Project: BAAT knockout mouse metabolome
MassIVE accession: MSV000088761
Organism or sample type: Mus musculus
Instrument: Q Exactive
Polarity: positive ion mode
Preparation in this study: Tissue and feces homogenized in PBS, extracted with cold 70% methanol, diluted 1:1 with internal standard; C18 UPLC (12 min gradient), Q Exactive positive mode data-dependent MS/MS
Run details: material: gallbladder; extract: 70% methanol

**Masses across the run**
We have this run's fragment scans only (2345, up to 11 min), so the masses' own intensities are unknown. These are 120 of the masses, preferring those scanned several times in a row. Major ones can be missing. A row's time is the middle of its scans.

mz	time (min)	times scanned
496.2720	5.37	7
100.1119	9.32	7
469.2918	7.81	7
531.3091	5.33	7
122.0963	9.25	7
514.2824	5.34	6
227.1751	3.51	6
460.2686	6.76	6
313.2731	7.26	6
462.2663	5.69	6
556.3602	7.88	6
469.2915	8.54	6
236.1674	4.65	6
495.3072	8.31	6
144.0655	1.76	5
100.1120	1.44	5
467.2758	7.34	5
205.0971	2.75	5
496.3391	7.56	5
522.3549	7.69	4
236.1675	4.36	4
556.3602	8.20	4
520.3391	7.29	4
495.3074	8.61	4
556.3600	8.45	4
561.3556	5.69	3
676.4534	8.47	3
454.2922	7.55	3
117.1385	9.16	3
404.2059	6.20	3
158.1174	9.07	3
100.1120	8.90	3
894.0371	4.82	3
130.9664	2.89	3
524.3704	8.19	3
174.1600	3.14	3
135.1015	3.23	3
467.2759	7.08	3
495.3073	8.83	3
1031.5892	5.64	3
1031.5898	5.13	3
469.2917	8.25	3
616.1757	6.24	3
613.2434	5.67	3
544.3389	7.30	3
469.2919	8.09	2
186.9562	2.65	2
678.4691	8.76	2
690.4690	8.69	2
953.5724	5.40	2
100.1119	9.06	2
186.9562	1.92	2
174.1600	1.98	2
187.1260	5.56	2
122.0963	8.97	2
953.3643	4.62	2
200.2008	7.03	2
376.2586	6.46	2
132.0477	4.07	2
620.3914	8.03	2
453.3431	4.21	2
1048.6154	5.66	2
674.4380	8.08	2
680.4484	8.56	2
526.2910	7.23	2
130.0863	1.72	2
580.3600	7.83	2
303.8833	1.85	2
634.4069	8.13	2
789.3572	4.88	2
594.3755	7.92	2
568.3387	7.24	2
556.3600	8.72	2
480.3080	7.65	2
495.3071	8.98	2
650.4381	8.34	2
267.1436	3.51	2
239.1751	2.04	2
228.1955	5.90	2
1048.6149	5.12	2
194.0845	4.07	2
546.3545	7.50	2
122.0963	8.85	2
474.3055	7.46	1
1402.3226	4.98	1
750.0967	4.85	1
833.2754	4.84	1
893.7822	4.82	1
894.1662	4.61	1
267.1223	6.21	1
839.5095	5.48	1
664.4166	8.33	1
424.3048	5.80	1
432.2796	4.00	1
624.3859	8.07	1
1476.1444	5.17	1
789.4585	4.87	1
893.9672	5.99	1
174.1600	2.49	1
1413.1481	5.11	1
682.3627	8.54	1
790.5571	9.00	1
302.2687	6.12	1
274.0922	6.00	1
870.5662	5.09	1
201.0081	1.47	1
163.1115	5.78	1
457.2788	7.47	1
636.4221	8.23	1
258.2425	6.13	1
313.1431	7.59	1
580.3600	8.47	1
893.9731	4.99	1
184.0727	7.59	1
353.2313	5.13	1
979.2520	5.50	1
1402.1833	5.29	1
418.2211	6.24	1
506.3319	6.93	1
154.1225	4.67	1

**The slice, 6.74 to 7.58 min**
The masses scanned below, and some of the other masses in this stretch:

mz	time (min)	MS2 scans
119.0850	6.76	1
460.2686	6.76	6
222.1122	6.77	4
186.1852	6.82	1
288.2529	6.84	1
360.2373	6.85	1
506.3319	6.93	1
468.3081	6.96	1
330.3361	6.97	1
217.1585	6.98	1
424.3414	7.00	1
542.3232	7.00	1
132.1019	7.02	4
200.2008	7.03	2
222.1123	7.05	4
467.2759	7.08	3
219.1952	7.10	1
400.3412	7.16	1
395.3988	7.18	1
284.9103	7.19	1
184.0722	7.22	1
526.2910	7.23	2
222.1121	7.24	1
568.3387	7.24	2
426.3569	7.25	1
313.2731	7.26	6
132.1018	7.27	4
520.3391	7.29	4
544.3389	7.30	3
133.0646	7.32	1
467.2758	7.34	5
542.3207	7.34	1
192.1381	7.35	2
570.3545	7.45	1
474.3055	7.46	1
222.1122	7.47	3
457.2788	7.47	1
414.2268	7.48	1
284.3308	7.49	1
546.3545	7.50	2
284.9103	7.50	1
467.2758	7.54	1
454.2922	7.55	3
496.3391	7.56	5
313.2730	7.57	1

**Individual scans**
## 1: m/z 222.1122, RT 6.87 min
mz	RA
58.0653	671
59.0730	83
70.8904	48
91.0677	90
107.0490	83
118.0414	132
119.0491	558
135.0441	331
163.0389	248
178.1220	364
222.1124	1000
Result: Composition C12H16NO3+; not identified further. (p = 1.00).
Peak formulas, by exact mass: 58.0653 = C3H8N+ (C9H8O3 lost) | 107.0490 = C7H7O+ (C5H9NO2 lost) | 118.0414 = C8H6O+• | 119.0491 = C8H7O+ (C4H9NO2 lost) | 135.0441 = C8H7O2+ (C4H9NO lost) | 163.0389 = C9H7O3+ (C3H9N lost) | 178.1220 = C11H16NO+ (CO2 lost) | 222.1124 = C12H16NO3+ precursor

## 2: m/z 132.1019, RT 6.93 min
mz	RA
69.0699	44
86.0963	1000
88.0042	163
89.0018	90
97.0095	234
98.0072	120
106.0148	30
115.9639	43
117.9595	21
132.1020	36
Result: Ion C6H14NO2+, likely [M+H]+ of C6H13NO2; structure open. (p = 1.00).
Ranked candidates for C6H13NO2 [M+H]+: Leucine, CC(C)CC(N)C(=O)O: 13% | Isoleucine, CCC(C)C(N)C(=O)O: 6% | Norleucine, CCCCC(N)C(=O)O: 4% | not listed: 77%
Peak formulas, by exact mass: 69.0699 = C5H9+ (CH5NO2 lost) | 86.0963 = C5H12N+ (CH2O2 lost) | 132.1020 = C6H14NO2+ precursor

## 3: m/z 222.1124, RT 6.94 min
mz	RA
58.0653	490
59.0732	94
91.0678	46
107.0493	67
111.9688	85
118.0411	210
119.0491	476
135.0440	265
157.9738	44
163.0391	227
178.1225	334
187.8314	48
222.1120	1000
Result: Composition C12H16NO3+; not identified further. (p = 1.00).
Peak formulas, by exact mass: 58.0653 = C3H8N+ (C9H8O3 lost) | 107.0493 = C7H7O+ (C5H9NO2 lost) | 118.0411 = C8H6O+• | 119.0491 = C8H7O+ (C4H9NO2 lost) | 135.0440 = C8H7O2+ (C4H9NO lost) | 163.0391 = C9H7O3+ (C3H9N lost) | 178.1225 = C11H16NO+ (CO2 lost) | 222.1120 = C12H16NO3+ precursor

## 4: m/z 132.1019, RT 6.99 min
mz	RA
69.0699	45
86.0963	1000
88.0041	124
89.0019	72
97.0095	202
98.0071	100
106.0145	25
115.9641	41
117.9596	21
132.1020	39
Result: Ion C6H14NO2+, likely [M+H]+ of C6H13NO2; structure open. (p = 1.00). Class: Carboxylic acids and derivatives.
Ranked candidates for C6H13NO2 [M+H]+: Leucine, CC(C)CC(N)C(=O)O: 13% | Isoleucine, CCC(C)C(N)C(=O)O: 6% | Norleucine, CCCCC(N)C(=O)O: 4% | not listed: 77%
Peak formulas, by exact mass: 69.0699 = C5H9+ (CH5NO2 lost) | 86.0963 = C5H12N+ (CH2O2 lost) | 132.1020 = C6H14NO2+ precursor

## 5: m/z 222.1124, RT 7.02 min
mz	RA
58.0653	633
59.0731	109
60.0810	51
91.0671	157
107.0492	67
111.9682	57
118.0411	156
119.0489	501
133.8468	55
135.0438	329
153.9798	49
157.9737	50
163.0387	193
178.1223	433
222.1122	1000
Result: Composition C12H16NO3+; not identified further. (p = 1.00).
Peak formulas, by exact mass: 58.0653 = C3H8N+ (C9H8O3 lost) | 60.0810 = C3H10N+ (C9H6O3 lost) | 107.0492 = C7H7O+ (C5H9NO2 lost) | 118.0411 = C8H6O+• | 119.0489 = C8H7O+ (C4H9NO2 lost) | 135.0438 = C8H7O2+ (C4H9NO lost) | 163.0387 = C9H7O3+ (C3H9N lost) | 178.1223 = C11H16NO+ (CO2 lost) | 222.1122 = C12H16NO3+ precursor

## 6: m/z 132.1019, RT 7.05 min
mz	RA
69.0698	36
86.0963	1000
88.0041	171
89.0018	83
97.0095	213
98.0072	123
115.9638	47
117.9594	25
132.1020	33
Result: Ion C6H14NO2+, likely [M+H]+ of C6H13NO2; structure open. (p = 1.00). Class: Carboxylic acids and derivatives.
Ranked candidates for C6H13NO2 [M+H]+: Leucine, CC(C)CC(N)C(=O)O: 13% | Isoleucine, CCC(C)C(N)C(=O)O: 6% | Norleucine, CCCCC(N)C(=O)O: 4% | not listed: 77%
Peak formulas, by exact mass: 86.0963 = C5H12N+ (CH2O2 lost) | 132.1020 = C6H14NO2+ precursor

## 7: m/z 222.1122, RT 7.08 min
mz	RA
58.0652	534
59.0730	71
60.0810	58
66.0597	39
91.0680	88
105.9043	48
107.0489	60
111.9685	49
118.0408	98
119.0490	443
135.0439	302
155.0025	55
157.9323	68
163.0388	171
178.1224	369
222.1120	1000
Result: Composition C12H16NO3+; not identified further. (p = 1.00).
Peak formulas, by exact mass: 58.0652 = C3H8N+ (C9H8O3 lost) | 60.0810 = C3H10N+ (C9H6O3 lost) | 107.0489 = C7H7O+ (C5H9NO2 lost) | 118.0408 = C8H6O+• | 119.0490 = C8H7O+ (C4H9NO2 lost) | 135.0439 = C8H7O2+ (C4H9NO lost) | 163.0388 = C9H7O3+ (C3H9N lost) | 178.1224 = C11H16NO+ (CO2 lost) | 222.1120 = C12H16NO3+ precursor

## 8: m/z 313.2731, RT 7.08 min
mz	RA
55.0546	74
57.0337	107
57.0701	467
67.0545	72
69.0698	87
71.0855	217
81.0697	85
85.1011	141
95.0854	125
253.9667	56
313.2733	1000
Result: Composition C19H37O3+; not identified further. (p = 1.00). Class: Glycerolipids.
Peak formulas, by exact mass: 55.0546 = C4H7+ | 57.0337 = C3H5O+ | 57.0701 = C4H9+ | 67.0545 = C5H7+ | 69.0698 = C5H9+ | 71.0855 = C5H11+ | 81.0697 = C6H9+ | 85.1011 = C6H13+ | 95.0854 = C7H11+ | 313.2733 = C19H37O3+ precursor

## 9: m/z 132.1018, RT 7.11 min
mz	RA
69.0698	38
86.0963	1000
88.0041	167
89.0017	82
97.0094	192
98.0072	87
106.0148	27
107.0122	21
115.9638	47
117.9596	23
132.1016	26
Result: Ion C6H14NO2+, likely [M+H]+ of C6H13NO2; structure open. (p = 1.00). Class: Carboxylic acids and derivatives.
Ranked candidates for C6H13NO2 [M+H]+: Leucine, CC(C)CC(N)C(=O)O: 13% | Isoleucine, CCC(C)C(N)C(=O)O: 6% | Norleucine, CCCCC(N)C(=O)O: 4% | not listed: 77%
Peak formulas, by exact mass: 86.0963 = C5H12N+ (CH2O2 lost) | 132.1016 = C6H14NO2+ precursor

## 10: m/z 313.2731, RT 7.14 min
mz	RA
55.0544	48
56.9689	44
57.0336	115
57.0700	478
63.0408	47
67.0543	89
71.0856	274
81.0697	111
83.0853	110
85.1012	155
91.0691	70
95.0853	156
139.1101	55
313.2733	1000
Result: Composition C19H37O3+; not identified further. (p = 1.00). Class: Glycerolipids.
Peak formulas, by exact mass: 55.0544 = C4H7+ | 57.0336 = C3H5O+ | 57.0700 = C4H9+ | 67.0543 = C5H7+ | 71.0856 = C5H11+ | 81.0697 = C6H9+ | 83.0853 = C6H11+ | 85.1012 = C6H13+ | 95.0853 = C7H11+ | 313.2733 = C19H37O3+ precursor

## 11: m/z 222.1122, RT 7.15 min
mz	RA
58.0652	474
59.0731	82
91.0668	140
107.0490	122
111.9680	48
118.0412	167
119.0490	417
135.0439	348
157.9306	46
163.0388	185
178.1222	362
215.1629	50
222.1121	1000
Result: Composition C12H16NO3+; not identified further. (p = 1.00).
Peak formulas, by exact mass: 58.0652 = C3H8N+ (C9H8O3 lost) | 107.0490 = C7H7O+ (C5H9NO2 lost) | 118.0412 = C8H6O+• | 119.0490 = C8H7O+ (C4H9NO2 lost) | 135.0439 = C8H7O2+ (C4H9NO lost) | 163.0388 = C9H7O3+ (C3H9N lost) | 178.1222 = C11H16NO+ (CO2 lost) | 222.1121 = C12H16NO3+ precursor

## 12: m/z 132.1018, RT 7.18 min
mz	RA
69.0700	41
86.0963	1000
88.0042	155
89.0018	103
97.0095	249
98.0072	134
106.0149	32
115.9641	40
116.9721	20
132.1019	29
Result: Ion C6H14NO2+, likely [M+H]+ of C6H13NO2; structure open. (p = 1.00). Class: Carboxylic acids and derivatives.
Ranked candidates for C6H13NO2 [M+H]+: Leucine, CC(C)CC(N)C(=O)O: 13% | Isoleucine, CCC(C)C(N)C(=O)O: 6% | Norleucine, CCCCC(N)C(=O)O: 4% | not listed: 77%
Peak formulas, by exact mass: 69.0700 = C5H9+ (CH5NO2 lost) | 86.0963 = C5H12N+ (CH2O2 lost) | 132.1019 = C6H14NO2+ precursor

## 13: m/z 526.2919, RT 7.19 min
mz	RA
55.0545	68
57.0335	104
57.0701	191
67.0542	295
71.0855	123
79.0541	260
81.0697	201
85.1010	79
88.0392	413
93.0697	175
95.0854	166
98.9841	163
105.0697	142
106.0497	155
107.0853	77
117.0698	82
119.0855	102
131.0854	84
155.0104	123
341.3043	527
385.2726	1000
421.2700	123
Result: lysophosphatidylethanolamine; LPE 22:6; C27H44NO7P; [M+H]+.
Peak formulas, by exact mass: 55.0545 = C4H7+ | 57.0335 = C3H5O+ | 57.0701 = C4H9+ | 67.0542 = C5H7+ | 71.0855 = C5H11+ | 79.0541 = C6H7+ | 81.0697 = C6H9+ | 85.1010 = C6H13+ | 88.0392 = C3H6NO2+ | 93.0697 = C7H9+ | 95.0854 = C7H11+ | 98.9841 = H4O4P+ | 105.0697 = C8H9+ | 106.0497 = C3H8NO3+ | 107.0853 = C8H11+ | 117.0698 = C9H9+ | 119.0855 = C9H11+ | 131.0854 = C10H11+ | 155.0104 = C3H8O5P+ | 341.3043 = C21H41O3+ (C6H4NO4P lost) | 385.2726 = C25H37O3+ (C2H8NO4P lost) | 421.2700 = C21H42O6P+ (C6H3NO lost)

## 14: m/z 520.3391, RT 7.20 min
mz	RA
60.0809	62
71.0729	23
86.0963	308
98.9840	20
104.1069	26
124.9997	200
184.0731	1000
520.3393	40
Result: Level 3: LPC 18:2 | C26H50NO7P | [M+H]+.
Peak formulas, by exact mass: 60.0809 = C3H10N+ | 86.0963 = C5H12N+ | 124.9997 = C2H6O4P+ | 184.0731 = C5H15NO4P+ | 520.3393 = C26H51NO7P+ precursor

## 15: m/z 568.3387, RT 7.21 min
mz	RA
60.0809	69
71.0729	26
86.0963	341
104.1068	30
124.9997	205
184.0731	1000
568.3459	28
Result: Level 3: LPC 22:6 | C30H50NO7P | [M+H]+.
Peak formulas, by exact mass: 60.0809 = C3H10N+ | 86.0963 = C5H12N+ | 124.9997 = C2H6O4P+ | 184.0731 = C5H15NO4P+

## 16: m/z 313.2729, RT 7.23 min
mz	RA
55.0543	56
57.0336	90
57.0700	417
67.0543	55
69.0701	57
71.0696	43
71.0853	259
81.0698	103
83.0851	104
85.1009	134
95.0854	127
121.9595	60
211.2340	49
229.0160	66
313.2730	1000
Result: Composition C19H37O3+; not identified further. (p = 1.00). Class: Glycerolipids.
Peak formulas, by exact mass: 55.0543 = C4H7+ | 57.0336 = C3H5O+ | 57.0700 = C4H9+ | 67.0543 = C5H7+ | 69.0701 = C5H9+ | 71.0853 = C5H11+ | 81.0698 = C6H9+ | 83.0851 = C6H11+ | 85.1009 = C6H13+ | 95.0854 = C7H11+ | 313.2730 = C19H37O3+ precursor

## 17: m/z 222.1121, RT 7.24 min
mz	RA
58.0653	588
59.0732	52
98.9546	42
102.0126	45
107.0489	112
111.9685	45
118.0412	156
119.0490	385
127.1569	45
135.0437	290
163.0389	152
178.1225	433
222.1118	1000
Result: Composition C12H16NO3+; not identified further. (p = 1.00).
Peak formulas, by exact mass: 58.0653 = C3H8N+ (C9H8O3 lost) | 107.0489 = C7H7O+ (C5H9NO2 lost) | 118.0412 = C8H6O+• | 119.0490 = C8H7O+ (C4H9NO2 lost) | 135.0437 = C8H7O2+ (C4H9NO lost) | 163.0389 = C9H7O3+ (C3H9N lost) | 178.1225 = C11H16NO+ (CO2 lost) | 222.1118 = C12H16NO3+ precursor

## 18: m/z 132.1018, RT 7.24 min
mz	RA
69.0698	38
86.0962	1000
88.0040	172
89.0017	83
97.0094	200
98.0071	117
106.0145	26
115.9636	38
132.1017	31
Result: Ion C6H14NO2+, likely [M+H]+ of C6H13NO2; structure open. (p = 1.00). Class: Carboxylic acids and derivatives.
Ranked candidates for C6H13NO2 [M+H]+: Leucine, CC(C)CC(N)C(=O)O: 13% | Isoleucine, CCC(C)C(N)C(=O)O: 6% | Norleucine, CCCCC(N)C(=O)O: 4% | not listed: 77%
Peak formulas, by exact mass: 86.0962 = C5H12N+ (CH2O2 lost) | 132.1017 = C6H14NO2+ precursor

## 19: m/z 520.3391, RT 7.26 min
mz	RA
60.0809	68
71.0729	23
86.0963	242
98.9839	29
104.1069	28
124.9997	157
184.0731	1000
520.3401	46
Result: lysophosphatidylcholine; LPC 18:2; C26H50NO7P; [M+H]+.
Peak formulas, by exact mass: 60.0809 = C3H10N+ | 86.0963 = C5H12N+ | 124.9997 = C2H6O4P+ | 184.0731 = C5H15NO4P+ | 520.3401 = C26H51NO7P+ precursor

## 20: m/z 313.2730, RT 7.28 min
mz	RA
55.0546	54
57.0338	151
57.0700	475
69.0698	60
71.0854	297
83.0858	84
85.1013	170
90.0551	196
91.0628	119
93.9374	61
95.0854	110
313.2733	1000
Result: Composition C19H37O3+; not identified further. (p = 0.94).
Peak formulas, by exact mass: 55.0546 = C4H7+ | 57.0338 = C3H5O+ | 57.0700 = C4H9+ | 69.0698 = C5H9+ | 71.0854 = C5H11+ | 83.0858 = C6H11+ | 85.1013 = C6H13+ | 95.0854 = C7H11+ | 313.2733 = C19H37O3+ precursor

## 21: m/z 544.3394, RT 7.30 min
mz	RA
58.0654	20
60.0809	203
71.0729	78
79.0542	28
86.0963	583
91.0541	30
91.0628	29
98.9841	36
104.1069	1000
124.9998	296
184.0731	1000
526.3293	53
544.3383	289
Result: Level 3: LPC 20:4 | C28H50NO7P | [M+H]+.
Peak formulas, by exact mass: 60.0809 = C3H10N+ | 86.0963 = C5H12N+ | 104.1069 = C5H14NO+ | 124.9998 = C2H6O4P+ | 184.0731 = C5H15NO4P+ | 526.3293 = C28H49NO6P+ (H2O lost) | 544.3383 = C28H51NO7P+ precursor

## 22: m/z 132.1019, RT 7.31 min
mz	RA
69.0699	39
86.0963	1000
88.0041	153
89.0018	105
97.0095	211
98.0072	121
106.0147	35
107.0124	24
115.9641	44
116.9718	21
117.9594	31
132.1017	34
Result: Ion C6H14NO2+, likely [M+H]+ of C6H13NO2; structure open. (p = 1.00). Class: Carboxylic acids and derivatives.
Ranked candidates for C6H13NO2 [M+H]+: Leucine, CC(C)CC(N)C(=O)O: 13% | Isoleucine, CCC(C)C(N)C(=O)O: 6% | Norleucine, CCCCC(N)C(=O)O: 4% | not listed: 77%
Peak formulas, by exact mass: 86.0963 = C5H12N+ (CH2O2 lost) | 132.1017 = C6H14NO2+ precursor

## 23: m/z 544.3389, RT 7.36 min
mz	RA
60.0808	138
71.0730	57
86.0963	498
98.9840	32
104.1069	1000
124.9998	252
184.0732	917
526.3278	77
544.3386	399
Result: Level 3: LPC 20:4 | C28H50NO7P | [M+H]+. Double-bond position and branching are not determined.
Peak formulas, by exact mass: 60.0808 = C3H10N+ | 86.0963 = C5H12N+ | 104.1069 = C5H14NO+ | 124.9998 = C2H6O4P+ | 184.0732 = C5H15NO4P+ | 526.3278 = C28H49NO6P+ (H2O lost) | 544.3386 = C28H51NO7P+ precursor

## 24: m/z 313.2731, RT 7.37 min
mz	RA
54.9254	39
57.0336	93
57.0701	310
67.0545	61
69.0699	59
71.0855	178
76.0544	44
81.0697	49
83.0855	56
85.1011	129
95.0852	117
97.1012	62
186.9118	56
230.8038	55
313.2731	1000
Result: Composition C19H37O3+; not identified further. (p = 1.00). Class: Glycerolipids. Possibly formed in the source.
Peak formulas, by exact mass: 57.0336 = C3H5O+ | 57.0701 = C4H9+ | 67.0545 = C5H7+ | 69.0699 = C5H9+ | 71.0855 = C5H11+ | 81.0697 = C6H9+ | 83.0855 = C6H11+ | 85.1011 = C6H13+ | 95.0852 = C7H11+ | 97.1012 = C7H13+ | 313.2731 = C19H37O3+ precursor

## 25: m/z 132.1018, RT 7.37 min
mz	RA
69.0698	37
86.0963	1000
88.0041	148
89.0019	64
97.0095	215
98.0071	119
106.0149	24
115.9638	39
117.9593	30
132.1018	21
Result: Ion C6H14NO2+, likely [M+H]+ of C6H13NO2; structure open. (p = 1.00). Class: Carboxylic acids and derivatives.
Ranked candidates for C6H13NO2 [M+H]+: Leucine, CC(C)CC(N)C(=O)O: 13% | Isoleucine, CCC(C)C(N)C(=O)O: 6% | Norleucine, CCCCC(N)C(=O)O: 4% | not listed: 77%
Peak formulas, by exact mass: 86.0963 = C5H12N+ (CH2O2 lost) | 132.1018 = C6H14NO2+ precursor

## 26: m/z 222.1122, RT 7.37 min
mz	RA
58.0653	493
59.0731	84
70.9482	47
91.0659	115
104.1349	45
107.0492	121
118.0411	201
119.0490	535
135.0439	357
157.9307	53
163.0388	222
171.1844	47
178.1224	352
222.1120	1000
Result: Composition C12H16NO3+; not identified further. (p = 1.00).
Peak formulas, by exact mass: 58.0653 = C3H8N+ (C9H8O3 lost) | 107.0492 = C7H7O+ (C5H9NO2 lost) | 118.0411 = C8H6O+• | 119.0490 = C8H7O+ (C4H9NO2 lost) | 135.0439 = C8H7O2+ (C4H9NO lost) | 163.0388 = C9H7O3+ (C3H9N lost) | 178.1224 = C11H16NO+ (CO2 lost) | 222.1120 = C12H16NO3+ precursor

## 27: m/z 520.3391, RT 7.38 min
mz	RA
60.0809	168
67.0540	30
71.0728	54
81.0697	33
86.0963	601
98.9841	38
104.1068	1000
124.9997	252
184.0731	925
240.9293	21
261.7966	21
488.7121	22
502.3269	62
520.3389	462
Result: lysophosphatidylcholine; LPC 18:2; C26H50NO7P; [M+H]+.
Peak formulas, by exact mass: 60.0809 = C3H10N+ | 86.0963 = C5H12N+ | 104.1068 = C5H14NO+ | 124.9997 = C2H6O4P+ | 184.0731 = C5H15NO4P+ | 520.3389 = C26H51NO7P+ precursor

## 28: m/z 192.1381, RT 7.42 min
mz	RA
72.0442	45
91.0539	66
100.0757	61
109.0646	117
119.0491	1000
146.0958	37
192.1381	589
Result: [M+H]+, C12H17NO, CCN(CC)C(=O)c1cccc(C)c1, DEET [level 2]. Class: Benzene and substituted derivatives.
Peak formulas, by exact mass: 72.0442 = C3H6NO+ (C9H12 lost) | 91.0539 = C7H7+ (*c1cccc(C)c1) | 100.0757 = C5H10NO+ (*C(=O)N(CC)CC) | 109.0646 = C7H9O+ (C5H9N lost) | 119.0491 = C8H7O+ (*C(=O)c1cccc(C)c1) | 192.1381 = C12H18NO+ precursor

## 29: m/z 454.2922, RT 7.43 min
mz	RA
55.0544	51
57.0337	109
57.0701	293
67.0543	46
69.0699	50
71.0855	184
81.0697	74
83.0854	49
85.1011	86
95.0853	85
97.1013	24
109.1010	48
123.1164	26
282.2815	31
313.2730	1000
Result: [M+H]+ of LPE 16:0, C21H44NO7P (rule-based lipid annotation).
Peak formulas, by exact mass: 55.0544 = C4H7+ | 57.0337 = C3H5O+ | 57.0701 = C4H9+ | 67.0543 = C5H7+ | 69.0699 = C5H9+ | 71.0855 = C5H11+ | 81.0697 = C6H9+ | 83.0854 = C6H11+ | 85.1011 = C6H13+ | 95.0853 = C7H11+ | 109.1010 = C8H13+ | 313.2730 = C19H37O3+ (C2H8NO4P lost)

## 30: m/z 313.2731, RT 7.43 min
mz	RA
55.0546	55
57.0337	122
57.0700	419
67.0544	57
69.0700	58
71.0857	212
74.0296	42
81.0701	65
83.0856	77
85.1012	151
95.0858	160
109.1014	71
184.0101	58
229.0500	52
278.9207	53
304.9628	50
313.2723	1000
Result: Composition C19H37O3+; not identified further. Possibly formed in the source. (p = 1.00).
Peak formulas, by exact mass: 55.0546 = C4H7+ | 57.0337 = C3H5O+ | 57.0700 = C4H9+ | 67.0544 = C5H7+ | 69.0700 = C5H9+ | 71.0857 = C5H11+ | 81.0701 = C6H9+ | 83.0856 = C6H11+ | 85.1012 = C6H13+ | 95.0858 = C7H11+ | 109.1014 = C8H13+ | 313.2723 = C19H37O3+ precursor

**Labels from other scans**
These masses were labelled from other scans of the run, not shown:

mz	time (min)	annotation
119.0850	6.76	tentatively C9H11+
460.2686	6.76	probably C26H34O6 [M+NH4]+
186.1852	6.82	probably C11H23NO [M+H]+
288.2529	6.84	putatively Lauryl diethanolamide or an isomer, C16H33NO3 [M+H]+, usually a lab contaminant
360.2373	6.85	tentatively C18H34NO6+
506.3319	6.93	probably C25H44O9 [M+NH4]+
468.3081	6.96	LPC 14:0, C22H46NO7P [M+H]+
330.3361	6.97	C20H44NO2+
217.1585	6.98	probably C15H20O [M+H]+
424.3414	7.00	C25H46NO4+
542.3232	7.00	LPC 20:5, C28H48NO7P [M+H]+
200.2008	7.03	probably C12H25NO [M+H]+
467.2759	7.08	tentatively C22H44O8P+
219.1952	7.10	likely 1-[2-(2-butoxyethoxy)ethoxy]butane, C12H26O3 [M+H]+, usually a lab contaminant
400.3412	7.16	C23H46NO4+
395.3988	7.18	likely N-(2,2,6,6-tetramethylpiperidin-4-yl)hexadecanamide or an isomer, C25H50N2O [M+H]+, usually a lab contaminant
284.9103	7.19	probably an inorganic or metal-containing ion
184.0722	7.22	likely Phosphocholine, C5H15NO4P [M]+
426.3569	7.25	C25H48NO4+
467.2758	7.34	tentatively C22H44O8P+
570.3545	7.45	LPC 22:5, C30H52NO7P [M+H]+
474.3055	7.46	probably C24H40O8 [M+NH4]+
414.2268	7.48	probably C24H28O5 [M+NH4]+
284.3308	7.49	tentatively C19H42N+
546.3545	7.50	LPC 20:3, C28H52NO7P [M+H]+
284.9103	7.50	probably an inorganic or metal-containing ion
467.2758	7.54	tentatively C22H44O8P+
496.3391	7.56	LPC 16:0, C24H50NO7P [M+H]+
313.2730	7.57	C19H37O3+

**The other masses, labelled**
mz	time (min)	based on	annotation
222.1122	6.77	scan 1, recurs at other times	C12H16NO3+ (perhaps background, or a peak's tail)
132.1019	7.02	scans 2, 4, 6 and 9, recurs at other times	probably C6H13NO2 [M+H]+ (perhaps background, or a peak's tail)
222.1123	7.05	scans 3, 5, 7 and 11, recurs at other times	C12H16NO3+ (perhaps background, or a peak's tail)
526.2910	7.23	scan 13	LPE 22:6, C27H44NO7P [M+H]+
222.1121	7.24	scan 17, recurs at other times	C12H16NO3+ (perhaps background, or a peak's tail)
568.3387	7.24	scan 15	LPC 22:6, C30H50NO7P [M+H]+
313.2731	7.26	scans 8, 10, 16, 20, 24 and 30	C19H37O3+
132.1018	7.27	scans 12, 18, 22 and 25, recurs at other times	probably C6H13NO2 [M+H]+ (perhaps background, or a peak's tail)
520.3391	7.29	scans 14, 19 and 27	LPC 18:2, C26H50NO7P [M+H]+
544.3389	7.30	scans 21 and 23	LPC 20:4, C28H50NO7P [M+H]+
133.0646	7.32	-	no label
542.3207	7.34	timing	probably [M+Na]+ of the molecule that gives 520.3391 (LPC 18:2)
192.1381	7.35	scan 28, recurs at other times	putatively DEET, C12H17NO [M+H]+ (perhaps background, or a peak's tail)
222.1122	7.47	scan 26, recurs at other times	C12H16NO3+ (perhaps background, or a peak's tail)
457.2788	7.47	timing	probably [M+H]+ of the molecule that gives 474.3055 (C24H40O8)
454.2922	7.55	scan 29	LPE 16:0, C21H44NO7P [M+H]+

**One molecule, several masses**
- At 7.29 min, 2 masses probably come from one molecule, LPC 18:2 (C26H50NO7P): 520.3391 [M+H]+ and 542.3207 [M+Na]+.
- At 7.46 min, 2 masses probably come from one molecule, C24H40O8: 474.3055 [M+NH4]+ and 457.2788 [M+H]+.